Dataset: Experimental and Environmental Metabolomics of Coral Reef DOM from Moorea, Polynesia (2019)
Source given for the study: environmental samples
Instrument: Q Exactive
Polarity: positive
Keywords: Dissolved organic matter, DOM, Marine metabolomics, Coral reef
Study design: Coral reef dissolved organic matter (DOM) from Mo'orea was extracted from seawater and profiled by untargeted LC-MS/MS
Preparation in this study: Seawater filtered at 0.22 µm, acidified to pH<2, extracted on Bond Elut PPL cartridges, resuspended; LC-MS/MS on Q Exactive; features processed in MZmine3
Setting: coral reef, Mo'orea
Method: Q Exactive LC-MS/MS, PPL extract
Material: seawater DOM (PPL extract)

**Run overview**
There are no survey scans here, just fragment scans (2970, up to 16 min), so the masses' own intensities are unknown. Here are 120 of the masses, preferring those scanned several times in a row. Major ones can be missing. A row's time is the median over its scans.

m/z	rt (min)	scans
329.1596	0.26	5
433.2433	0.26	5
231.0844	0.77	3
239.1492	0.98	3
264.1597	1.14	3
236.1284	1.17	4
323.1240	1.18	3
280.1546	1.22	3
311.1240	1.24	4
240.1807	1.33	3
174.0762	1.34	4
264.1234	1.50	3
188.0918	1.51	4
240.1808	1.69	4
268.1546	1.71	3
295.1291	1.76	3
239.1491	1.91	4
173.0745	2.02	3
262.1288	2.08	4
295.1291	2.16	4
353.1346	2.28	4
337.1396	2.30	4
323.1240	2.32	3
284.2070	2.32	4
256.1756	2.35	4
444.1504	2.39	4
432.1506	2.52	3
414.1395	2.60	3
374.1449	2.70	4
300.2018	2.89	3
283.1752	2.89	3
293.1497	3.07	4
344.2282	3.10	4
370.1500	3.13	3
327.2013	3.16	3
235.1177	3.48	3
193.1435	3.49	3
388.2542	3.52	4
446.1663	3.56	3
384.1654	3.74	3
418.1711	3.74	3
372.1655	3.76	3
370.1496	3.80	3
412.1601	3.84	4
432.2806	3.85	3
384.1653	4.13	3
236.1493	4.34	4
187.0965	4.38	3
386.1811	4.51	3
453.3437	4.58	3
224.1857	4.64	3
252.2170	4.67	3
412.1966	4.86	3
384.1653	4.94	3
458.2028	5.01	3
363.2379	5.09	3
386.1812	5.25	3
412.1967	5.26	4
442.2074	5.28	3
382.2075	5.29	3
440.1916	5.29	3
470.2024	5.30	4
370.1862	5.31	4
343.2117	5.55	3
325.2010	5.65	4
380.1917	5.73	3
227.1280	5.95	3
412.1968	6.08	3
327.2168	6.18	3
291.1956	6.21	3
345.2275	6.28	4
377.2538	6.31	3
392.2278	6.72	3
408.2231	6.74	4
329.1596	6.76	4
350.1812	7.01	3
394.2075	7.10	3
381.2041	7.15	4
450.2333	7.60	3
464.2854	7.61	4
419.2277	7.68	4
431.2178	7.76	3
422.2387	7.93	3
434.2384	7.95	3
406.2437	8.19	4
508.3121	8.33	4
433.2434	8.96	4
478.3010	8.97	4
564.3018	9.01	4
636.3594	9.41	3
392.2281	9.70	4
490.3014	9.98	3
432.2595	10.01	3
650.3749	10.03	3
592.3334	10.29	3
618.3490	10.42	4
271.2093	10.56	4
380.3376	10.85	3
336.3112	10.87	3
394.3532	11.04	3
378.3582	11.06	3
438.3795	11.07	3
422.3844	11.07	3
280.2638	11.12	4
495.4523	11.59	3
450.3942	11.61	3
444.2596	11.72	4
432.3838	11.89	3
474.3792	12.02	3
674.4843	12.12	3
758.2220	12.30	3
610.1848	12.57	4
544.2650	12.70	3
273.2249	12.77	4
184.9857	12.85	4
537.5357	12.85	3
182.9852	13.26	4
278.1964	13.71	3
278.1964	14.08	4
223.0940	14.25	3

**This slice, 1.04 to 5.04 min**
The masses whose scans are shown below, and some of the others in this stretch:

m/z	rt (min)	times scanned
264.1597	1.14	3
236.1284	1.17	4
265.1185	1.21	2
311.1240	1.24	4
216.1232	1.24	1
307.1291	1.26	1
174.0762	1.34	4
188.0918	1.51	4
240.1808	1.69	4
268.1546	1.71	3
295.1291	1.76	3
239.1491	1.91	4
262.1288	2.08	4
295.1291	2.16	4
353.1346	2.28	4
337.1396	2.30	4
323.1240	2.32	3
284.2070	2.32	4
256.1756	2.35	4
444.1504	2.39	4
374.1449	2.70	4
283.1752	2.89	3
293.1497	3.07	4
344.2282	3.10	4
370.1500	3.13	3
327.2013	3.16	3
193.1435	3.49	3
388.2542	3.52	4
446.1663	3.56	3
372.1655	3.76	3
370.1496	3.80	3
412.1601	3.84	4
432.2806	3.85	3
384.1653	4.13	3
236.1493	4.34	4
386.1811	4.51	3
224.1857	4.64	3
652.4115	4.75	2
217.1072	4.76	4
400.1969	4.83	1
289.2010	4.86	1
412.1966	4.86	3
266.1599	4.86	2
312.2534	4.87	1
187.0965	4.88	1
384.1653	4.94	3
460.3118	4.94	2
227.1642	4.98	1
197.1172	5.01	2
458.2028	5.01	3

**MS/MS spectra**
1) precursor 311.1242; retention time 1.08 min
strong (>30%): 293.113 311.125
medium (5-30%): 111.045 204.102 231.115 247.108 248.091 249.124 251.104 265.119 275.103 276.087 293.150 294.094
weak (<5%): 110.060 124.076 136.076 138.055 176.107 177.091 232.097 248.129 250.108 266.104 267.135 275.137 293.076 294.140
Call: C14H19N2O6+; most likely C14H18N2O6 as [M+H]+. No structure assigned.
Peaks: m/z 311.125 C14H19N2O6+ precursor | m/z 293.113 C14H17N2O5+ | m/z 276.087 C14H14NO5+ | m/z 275.103 C14H15N2O4+ | m/z 267.135 C13H19N2O4+ | m/z 266.104 C13H16NO5+ | m/z 265.119 C13H17N2O4+ | m/z 250.108 C13H16NO4+ | m/z 249.124 C13H17N2O3+ | m/z 247.108 C13H15N2O3+ | m/z 232.097 C13H14NO3+ | m/z 204.102 C12H14NO2+ | m/z 177.091 C11H13O2+ | m/z 176.107 C11H14NO+ | m/z 138.055 C7H8NO2+ | m/z 136.076 C8H10NO+ | m/z 124.076 C7H10NO+ | m/z 111.045 C6H7O2+ | m/z 110.060 C6H8NO+

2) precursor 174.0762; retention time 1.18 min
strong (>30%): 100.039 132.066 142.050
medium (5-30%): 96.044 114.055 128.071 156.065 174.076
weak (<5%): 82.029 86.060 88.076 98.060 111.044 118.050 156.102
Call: C7H12NO4+; most likely C7H11NO4 as [M+H]+. No structure assigned.
Peaks: m/z 174.076 C7H12NO4+ precursor | m/z 156.065 C7H10NO3+ | m/z 142.050 C6H8NO3+ | m/z 132.066 C5H10NO3+ | m/z 128.071 C6H10NO2+ | m/z 114.055 C5H8NO2+ | m/z 100.039 C4H6NO2+ | m/z 96.044 C5H6NO+ | m/z 86.060 C4H8NO+

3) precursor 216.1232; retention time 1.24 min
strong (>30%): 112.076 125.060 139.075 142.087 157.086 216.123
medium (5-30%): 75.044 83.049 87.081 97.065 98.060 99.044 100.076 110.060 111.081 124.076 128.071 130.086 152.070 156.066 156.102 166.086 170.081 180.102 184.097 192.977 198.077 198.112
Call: C10H18NO4+; most likely C10H17NO4 as [M+H]+. No structure assigned.
Peaks: m/z 216.123 C10H18NO4+ precursor | m/z 198.112 C10H16NO3+ | m/z 184.097 C9H14NO3+ | m/z 180.102 C10H14NO2+ | m/z 170.081 C8H12NO3+ | m/z 166.086 C9H12NO2+ | m/z 157.086 C8H13O3+ | m/z 156.102 C8H14NO2+ | m/z 156.066 C7H10NO3+ | m/z 152.070 C8H10NO2+ | m/z 142.087 C7H12NO2+ | m/z 139.075 C8H11O2+ | m/z 130.086 C6H12NO2+ | m/z 128.071 C6H10NO2+ | m/z 125.060 C7H9O2+ | m/z 124.076 C7H10NO+ | m/z 112.076 C6H10NO+ | m/z 111.081 C7H11O+ | m/z 110.060 C6H8NO+ | m/z 100.076 C5H10NO+ | m/z 99.044 C5H7O2+ | m/z 98.060 C5H8NO+ | m/z 97.065 C6H9O+ | m/z 87.081 C5H11O+ | m/z 83.049 C5H7O+ | m/z 75.044 C3H7O2+

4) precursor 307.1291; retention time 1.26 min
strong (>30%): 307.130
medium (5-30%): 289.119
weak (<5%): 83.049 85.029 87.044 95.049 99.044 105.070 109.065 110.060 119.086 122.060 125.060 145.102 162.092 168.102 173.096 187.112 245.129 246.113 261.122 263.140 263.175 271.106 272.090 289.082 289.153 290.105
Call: The ion is C15H19N2O5+.
Peaks: m/z 307.130 C15H19N2O5+ precursor | m/z 289.119 C15H17N2O4+ | m/z 263.140 C14H19N2O3+ | m/z 246.113 C14H16NO3+ | m/z 245.129 C14H17N2O2+ | m/z 187.112 C13H15O+ | m/z 173.096 C12H13O+ | m/z 168.102 C9H14NO2+ | m/z 162.092 C10H12NO+ | m/z 145.102 C11H13+ | m/z 125.060 C7H9O2+ | m/z 122.060 C7H8NO+ | m/z 119.086 C9H11+ | m/z 110.060 C6H8NO+ | m/z 109.065 C7H9O+ | m/z 105.070 C8H9+ | m/z 99.044 C5H7O2+ | m/z 95.049 C6H7O+ | m/z 87.044 C4H7O2+ | m/z 85.029 C4H5O2+ | m/z 83.049 C5H7O+

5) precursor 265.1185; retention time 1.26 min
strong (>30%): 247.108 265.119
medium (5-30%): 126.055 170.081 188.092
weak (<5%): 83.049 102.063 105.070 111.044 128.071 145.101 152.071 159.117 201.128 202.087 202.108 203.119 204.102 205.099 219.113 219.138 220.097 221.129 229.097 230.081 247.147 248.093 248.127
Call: The ion is C13H17N2O4+.
Peaks: m/z 265.119 C13H17N2O4+ precursor | m/z 248.093 C13H14NO4+ | m/z 247.108 C13H15N2O3+ | m/z 230.081 C13H12NO3+ | m/z 229.097 C13H13N2O2+ | m/z 221.129 C12H17N2O2+ | m/z 220.097 C12H14NO3+ | m/z 219.113 C12H15N2O2+ | m/z 204.102 C12H14NO2+ | m/z 203.119 C12H15N2O+ | m/z 202.087 C12H12NO2+ | m/z 188.092 C8H14NO4+ | m/z 170.081 C8H12NO3+ | m/z 159.117 C12H15+ | m/z 152.071 C8H10NO2+ | m/z 145.101 C11H13+ | m/z 128.071 C6H10NO2+ | m/z 126.055 C6H8NO2+ | m/z 111.044 C6H7O2+ | m/z 105.070 C8H9+ | m/z 83.049 C5H7O+

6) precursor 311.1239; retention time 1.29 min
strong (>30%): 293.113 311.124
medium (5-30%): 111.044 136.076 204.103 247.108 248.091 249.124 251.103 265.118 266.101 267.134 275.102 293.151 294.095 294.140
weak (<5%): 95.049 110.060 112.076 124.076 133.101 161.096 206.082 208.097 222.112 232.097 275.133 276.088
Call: C14H19N2O6+; most likely C14H18N2O6 as [M+H]+. No structure assigned.
Peaks: m/z 311.124 C14H19N2O6+ precursor | m/z 293.113 C14H17N2O5+ | m/z 275.102 C14H15N2O4+ | m/z 267.134 C13H19N2O4+ | m/z 265.118 C13H17N2O4+ | m/z 251.103 C12H15N2O4+ | m/z 249.124 C13H17N2O3+ | m/z 248.091 C13H14NO4+ | m/z 247.108 C13H15N2O3+ | m/z 232.097 C13H14NO3+ | m/z 222.112 C12H16NO3+ | m/z 208.097 C11H14NO3+ | m/z 206.082 C11H12NO3+ | m/z 204.103 C12H14NO2+ | m/z 161.096 C11H13O+ | m/z 136.076 C8H10NO+ | m/z 133.101 C10H13+ | m/z 124.076 C7H10NO+ | m/z 112.076 C6H10NO+ | m/z 111.044 C6H7O2+ | m/z 110.060 C6H8NO+ | m/z 95.049 C6H7O+

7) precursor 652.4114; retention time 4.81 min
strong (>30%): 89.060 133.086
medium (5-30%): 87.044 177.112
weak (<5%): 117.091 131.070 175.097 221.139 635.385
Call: Formula C28H58O15, ion [M+NH4]+. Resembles HO-PEG14-OH (OCCOCCOCCOCCOCCOCCOCCOCCOCCOCCOCCOCCOCCOCCO) but not peak for peak; possibly an isomer.
Peaks: m/z 221.139 C10H21O5+ | m/z 177.112 C8H17O4+ | m/z 175.097 C8H15O4+ | m/z 133.086 C6H13O3+ | m/z 131.070 C6H11O3+ | m/z 117.091 C6H13O2+ | m/z 89.060 C4H9O2+ | m/z 87.044 C4H7O2+

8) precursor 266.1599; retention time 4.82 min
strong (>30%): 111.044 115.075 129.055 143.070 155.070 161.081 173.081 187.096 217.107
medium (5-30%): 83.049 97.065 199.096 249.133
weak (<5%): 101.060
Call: C11H24NO6+; most likely C11H20O6 as [M+NH4]+. No structure assigned.
Peaks: m/z 249.133 C11H21O6+ | m/z 217.107 C10H17O5+ | m/z 199.096 C10H15O4+ | m/z 187.096 C9H15O4+ | m/z 173.081 C8H13O4+ | m/z 161.081 C7H13O4+ | m/z 155.070 C8H11O3+ | m/z 143.070 C7H11O3+ | m/z 115.075 C6H11O2+ | m/z 111.044 C6H7O2+ | m/z 97.065 C6H9O+ | m/z 83.049 C5H7O+
Ranked candidates for C11H20O6 [M+NH4]+: 6-O-[2-(2-hydroxyethoxy)ethyl] 1-O-methyl hexanedioate, COC(=O)CCCCC(=O)OCCOCCO (in silico): 15% | O=C(O)CCCCCC(=O)OCCOCCO (in silico): 3% | something else: 82%

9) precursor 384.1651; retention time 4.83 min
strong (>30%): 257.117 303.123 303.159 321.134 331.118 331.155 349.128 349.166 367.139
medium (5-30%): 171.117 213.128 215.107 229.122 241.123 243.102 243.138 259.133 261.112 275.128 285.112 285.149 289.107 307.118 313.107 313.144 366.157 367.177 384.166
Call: The ion is C18H26NO8+.
Peaks: m/z 384.166 C18H26NO8+ precursor | m/z 367.139 C18H23O8+ | m/z 349.128 C18H21O7+ | m/z 331.118 C18H19O6+ | m/z 321.134 C17H21O6+ | m/z 313.107 C18H17O5+ | m/z 307.118 C16H19O6+ | m/z 303.123 C17H19O5+ | m/z 289.107 C16H17O5+ | m/z 285.112 C17H17O4+ | m/z 275.128 C16H19O4+ | m/z 261.112 C15H17O4+ | m/z 259.133 C16H19O3+ | m/z 257.117 C16H17O3+ | m/z 243.138 C16H19O2+ | m/z 243.102 C15H15O3+ | m/z 241.123 C16H17O2+ | m/z 229.122 C15H17O2+ | m/z 215.107 C14H15O2+ | m/z 213.128 C15H17O+ | m/z 171.117 C13H15+

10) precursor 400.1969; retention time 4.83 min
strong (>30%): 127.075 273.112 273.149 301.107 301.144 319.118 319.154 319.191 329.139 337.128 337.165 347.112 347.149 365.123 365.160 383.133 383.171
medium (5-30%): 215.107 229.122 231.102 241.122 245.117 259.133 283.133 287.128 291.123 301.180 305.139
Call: C19H30NO8+; most likely C19H26O8 as [M+NH4]+. No structure assigned.
Peaks: m/z 383.171 C19H27O8+ | m/z 365.160 C19H25O7+ | m/z 347.149 C19H23O6+ | m/z 337.165 C18H25O6+ | m/z 337.128 C17H21O7+ | m/z 329.139 C19H21O5+ | m/z 319.154 C18H23O5+ | m/z 319.118 C17H19O6+ | m/z 305.139 C17H21O5+ | m/z 301.144 C18H21O4+ | m/z 301.107 C17H17O5+ | m/z 291.123 C16H19O5+ | m/z 287.128 C17H19O4+ | m/z 283.133 C18H19O3+ | m/z 273.149 C17H21O3+ | m/z 273.112 C16H17O4+ | m/z 259.133 C16H19O3+ | m/z 241.122 C16H17O2+ | m/z 215.107 C14H15O2+ | m/z 127.075 C7H11O2+

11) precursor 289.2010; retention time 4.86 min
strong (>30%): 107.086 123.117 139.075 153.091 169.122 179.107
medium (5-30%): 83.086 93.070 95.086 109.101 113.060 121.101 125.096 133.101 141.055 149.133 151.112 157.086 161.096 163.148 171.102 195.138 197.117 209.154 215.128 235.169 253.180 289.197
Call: C15H29O5+; most likely C15H28O5 as [M+H]+. No structure assigned.
Peaks: m/z 253.180 C15H25O3+ | m/z 235.169 C15H23O2+ | m/z 215.128 C11H19O4+ | m/z 209.154 C13H21O2+ | m/z 195.138 C12H19O2+ | m/z 171.102 C9H15O3+ | m/z 169.122 C10H17O2+ | m/z 163.148 C12H19+ | m/z 157.086 C8H13O3+ | m/z 153.091 C9H13O2+ | m/z 151.112 C10H15O+ | m/z 149.133 C11H17+ | m/z 141.055 C7H9O3+ | m/z 139.075 C8H11O2+ | m/z 133.101 C10H13+ | m/z 125.096 C8H13O+ | m/z 123.117 C9H15+ | m/z 121.101 C9H13+ | m/z 113.060 C6H9O2+ | m/z 109.101 C8H13+ | m/z 107.086 C8H11+ | m/z 95.086 C7H11+ | m/z 93.070 C7H9+ | m/z 83.086 C6H11+

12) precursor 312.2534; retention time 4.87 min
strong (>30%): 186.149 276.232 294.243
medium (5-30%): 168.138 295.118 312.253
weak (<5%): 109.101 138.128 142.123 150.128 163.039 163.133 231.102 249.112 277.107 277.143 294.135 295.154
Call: C18H34NO3+; most likely C18H33NO3 as [M+H]+. No structure assigned.
Peaks: m/z 312.253 C18H34NO3+ precursor | m/z 294.243 C18H32NO2+ | m/z 276.232 C18H30NO+ | m/z 186.149 C10H20NO2+ | m/z 168.138 C10H18NO+ | m/z 138.128 C9H16N+

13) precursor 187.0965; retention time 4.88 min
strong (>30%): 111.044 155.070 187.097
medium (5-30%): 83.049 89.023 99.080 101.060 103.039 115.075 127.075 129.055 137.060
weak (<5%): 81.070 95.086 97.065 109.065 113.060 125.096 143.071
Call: The ion is C9H15O4+.
Peaks: m/z 187.097 C9H15O4+ precursor | m/z 155.070 C8H11O3+ | m/z 137.060 C8H9O2+ | m/z 127.075 C7H11O2+ | m/z 115.075 C6H11O2+ | m/z 111.044 C6H7O2+ | m/z 103.039 C4H7O3+ | m/z 101.060 C5H9O2+ | m/z 99.080 C6H11O+ | m/z 89.023 C3H5O3+ | m/z 83.049 C5H7O+ | m/z 81.070 C6H9+

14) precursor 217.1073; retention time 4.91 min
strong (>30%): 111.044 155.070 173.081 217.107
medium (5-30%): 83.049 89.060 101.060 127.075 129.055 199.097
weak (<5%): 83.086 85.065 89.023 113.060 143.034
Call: The ion is C10H17O5+. Possibly formed in the source.
Peaks: m/z 217.107 C10H17O5+ precursor | m/z 199.097 C10H15O4+ | m/z 173.081 C8H13O4+ | m/z 155.070 C8H11O3+ | m/z 127.075 C7H11O2+ | m/z 111.044 C6H7O2+ | m/z 101.060 C5H9O2+ | m/z 89.060 C4H9O2+ | m/z 83.049 C5H7O+

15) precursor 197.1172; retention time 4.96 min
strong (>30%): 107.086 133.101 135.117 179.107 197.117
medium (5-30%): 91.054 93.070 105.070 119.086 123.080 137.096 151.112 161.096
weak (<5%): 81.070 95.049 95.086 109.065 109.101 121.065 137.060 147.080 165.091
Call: Neutral formula C11H16O3 ([M+H]+); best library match Loliolide, SMILES C1C(O)CC2(C)OC(=O)C=C2C1(C)C. Compound class: Benzofurans.
Peaks: m/z 197.117 C11H17O3+ precursor | m/z 179.107 C11H15O2+ | m/z 161.096 C11H13O+ | m/z 151.112 C10H15O+ | m/z 137.096 C9H13O+ | m/z 137.060 C8H9O2+ | m/z 135.117 C10H15+ | m/z 133.101 C10H13+ | m/z 123.080 C8H11O+ | m/z 121.065 C8H9O+ | m/z 119.086 C9H11+ | m/z 109.101 C8H13+ | m/z 109.065 C7H9O+ | m/z 107.086 C8H11+ | m/z 105.070 C8H9+ | m/z 95.086 C7H11+ | m/z 95.049 C6H7O+ | m/z 93.070 C7H9+ | m/z 91.054 C7H7+ | m/z 81.070 C6H9+

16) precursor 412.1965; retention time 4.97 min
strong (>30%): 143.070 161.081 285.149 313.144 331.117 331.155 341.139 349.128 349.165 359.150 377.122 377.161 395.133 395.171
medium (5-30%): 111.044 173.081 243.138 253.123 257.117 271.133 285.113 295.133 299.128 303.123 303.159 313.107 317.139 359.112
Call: C20H30NO8+; most likely C20H26O8 as [M+NH4]+. No structure assigned.
Peaks: m/z 395.171 C20H27O8+ | m/z 377.161 C20H25O7+ | m/z 359.150 C20H23O6+ | m/z 349.165 C19H25O6+ | m/z 349.128 C18H21O7+ | m/z 341.139 C20H21O5+ | m/z 331.155 C19H23O5+ | m/z 331.117 C18H19O6+ | m/z 317.139 C18H21O5+ | m/z 313.144 C19H21O4+ | m/z 313.107 C18H17O5+ | m/z 303.159 C18H23O4+ | m/z 303.123 C17H19O5+ | m/z 299.128 C18H19O4+ | m/z 295.133 C19H19O3+ | m/z 285.149 C18H21O3+ | m/z 285.113 C17H17O4+ | m/z 271.133 C17H19O3+ | m/z 253.123 C17H17O2+ | m/z 243.138 C16H19O2+ | m/z 173.081 C8H13O4+ | m/z 161.081 C7H13O4+ | m/z 143.070 C7H11O3+ | m/z 111.044 C6H7O2+

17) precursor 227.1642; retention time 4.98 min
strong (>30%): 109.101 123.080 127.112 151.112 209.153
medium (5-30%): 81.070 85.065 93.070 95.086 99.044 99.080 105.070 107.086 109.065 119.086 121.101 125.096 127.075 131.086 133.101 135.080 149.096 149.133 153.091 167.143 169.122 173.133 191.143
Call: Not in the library, but it fragments like 7-methylidene-10-oxo-4-propan-2-ylundec-5-enoic acid (C=C(C=CC(CCC(=O)O)C(C)C)CCC(C)=O) offset by -26.0157 = -C2H2. Ion C13H23O3+, neutral C13H22O3. The formula is firmer than the structure.
Peaks: m/z 209.153 C13H21O2+ | m/z 191.143 C13H19O+ | m/z 173.133 C13H17+ | m/z 169.122 C10H17O2+ | m/z 167.143 C11H19O+ | m/z 153.091 C9H13O2+ | m/z 151.112 C10H15O+ | m/z 149.133 C11H17+ | m/z 149.096 C10H13O+ | m/z 133.101 C10H13+ | m/z 131.086 C10H11+ | m/z 127.112 C8H15O+ | m/z 127.075 C7H11O2+ | m/z 123.080 C8H11O+ | m/z 121.101 C9H13+ | m/z 119.086 C9H11+ | m/z 109.101 C8H13+ | m/z 109.065 C7H9O+ | m/z 107.086 C8H11+ | m/z 105.070 C8H9+ | m/z 99.044 C5H7O2+ | m/z 95.086 C7H11+ | m/z 93.070 C7H9+ | m/z 85.065 C5H9O+ | m/z 81.070 C6H9+

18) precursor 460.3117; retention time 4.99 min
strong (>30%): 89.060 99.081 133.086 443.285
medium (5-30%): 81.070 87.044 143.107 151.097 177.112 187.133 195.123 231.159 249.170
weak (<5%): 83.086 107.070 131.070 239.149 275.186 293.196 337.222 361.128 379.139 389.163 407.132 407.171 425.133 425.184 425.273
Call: C20H46NO10+; most likely C20H42O10 as [M+NH4]+. No structure assigned. Likely class: Organooxygen compounds.
Peaks: m/z 443.285 C20H43O10+ | m/z 249.170 C12H25O5+ | m/z 231.159 C12H23O4+ | m/z 195.123 C8H19O5+ | m/z 187.133 C10H19O3+ | m/z 177.112 C8H17O4+ | m/z 151.097 C6H15O4+ | m/z 143.107 C8H15O2+ | m/z 133.086 C6H13O3+ | m/z 99.081 C6H11O+ | m/z 89.060 C4H9O2+ | m/z 87.044 C4H7O2+ | m/z 81.070 C6H9+

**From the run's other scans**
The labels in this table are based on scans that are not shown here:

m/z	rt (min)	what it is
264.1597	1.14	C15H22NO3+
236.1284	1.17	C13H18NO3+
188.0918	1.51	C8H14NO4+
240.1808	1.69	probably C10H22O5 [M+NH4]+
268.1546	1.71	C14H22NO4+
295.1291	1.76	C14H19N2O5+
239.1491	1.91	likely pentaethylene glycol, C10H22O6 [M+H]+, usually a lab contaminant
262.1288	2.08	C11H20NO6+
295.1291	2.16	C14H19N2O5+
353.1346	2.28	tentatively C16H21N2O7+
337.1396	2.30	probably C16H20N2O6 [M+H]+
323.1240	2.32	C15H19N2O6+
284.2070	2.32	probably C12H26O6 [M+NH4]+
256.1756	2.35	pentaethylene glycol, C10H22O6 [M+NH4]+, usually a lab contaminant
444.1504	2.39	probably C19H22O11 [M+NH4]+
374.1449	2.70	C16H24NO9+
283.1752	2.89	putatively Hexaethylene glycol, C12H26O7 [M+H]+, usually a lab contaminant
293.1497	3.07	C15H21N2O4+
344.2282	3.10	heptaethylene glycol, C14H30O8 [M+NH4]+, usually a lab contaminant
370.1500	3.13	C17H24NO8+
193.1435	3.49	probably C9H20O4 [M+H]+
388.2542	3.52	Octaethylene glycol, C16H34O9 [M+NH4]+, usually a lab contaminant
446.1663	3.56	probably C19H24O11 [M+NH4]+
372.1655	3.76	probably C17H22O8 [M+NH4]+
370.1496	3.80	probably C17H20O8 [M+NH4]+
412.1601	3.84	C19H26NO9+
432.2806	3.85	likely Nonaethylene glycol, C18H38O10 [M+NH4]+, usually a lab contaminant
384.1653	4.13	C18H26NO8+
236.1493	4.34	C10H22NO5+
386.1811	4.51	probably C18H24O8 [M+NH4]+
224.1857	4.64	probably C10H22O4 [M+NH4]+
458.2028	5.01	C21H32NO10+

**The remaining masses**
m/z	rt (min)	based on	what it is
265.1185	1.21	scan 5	C13H17N2O4+
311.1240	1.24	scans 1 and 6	probably C14H18N2O6 [M+H]+
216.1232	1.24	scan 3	probably C10H17NO4 [M+H]+
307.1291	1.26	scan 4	C15H19N2O5+
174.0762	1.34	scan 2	probably C7H11NO4 [M+H]+
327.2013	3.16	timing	probably [M+H]+ of the molecule that gives 344.2282 (heptaethylene glycol), usually a lab contaminant
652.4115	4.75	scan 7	tentatively HO-PEG14-OH or an isomer, C28H58O15 [M+NH4]+, usually a lab contaminant
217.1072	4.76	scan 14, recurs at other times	C10H17O5+ (perhaps background, or a peak's tail)
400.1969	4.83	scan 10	probably C19H26O8 [M+NH4]+
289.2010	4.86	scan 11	probably C15H28O5 [M+H]+
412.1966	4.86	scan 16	probably C20H26O8 [M+NH4]+
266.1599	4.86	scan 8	probably C11H20O6 [M+NH4]+
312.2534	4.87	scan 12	probably C18H33NO3 [M+H]+
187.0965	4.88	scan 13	C9H15O4+
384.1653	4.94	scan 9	C18H26NO8+
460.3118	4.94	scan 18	probably C20H42O10 [M+NH4]+, in a PEG-type series, so probably a contaminant
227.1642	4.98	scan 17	C13H23O3+
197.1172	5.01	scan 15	putatively Loliolide, C11H16O3 [M+H]+

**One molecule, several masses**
- At 3.10 min, 2 masses probably come from one molecule, heptaethylene glycol (C14H30O8), usually a lab contaminant: 344.2282 [M+NH4]+ and 327.2013 [M+H]+.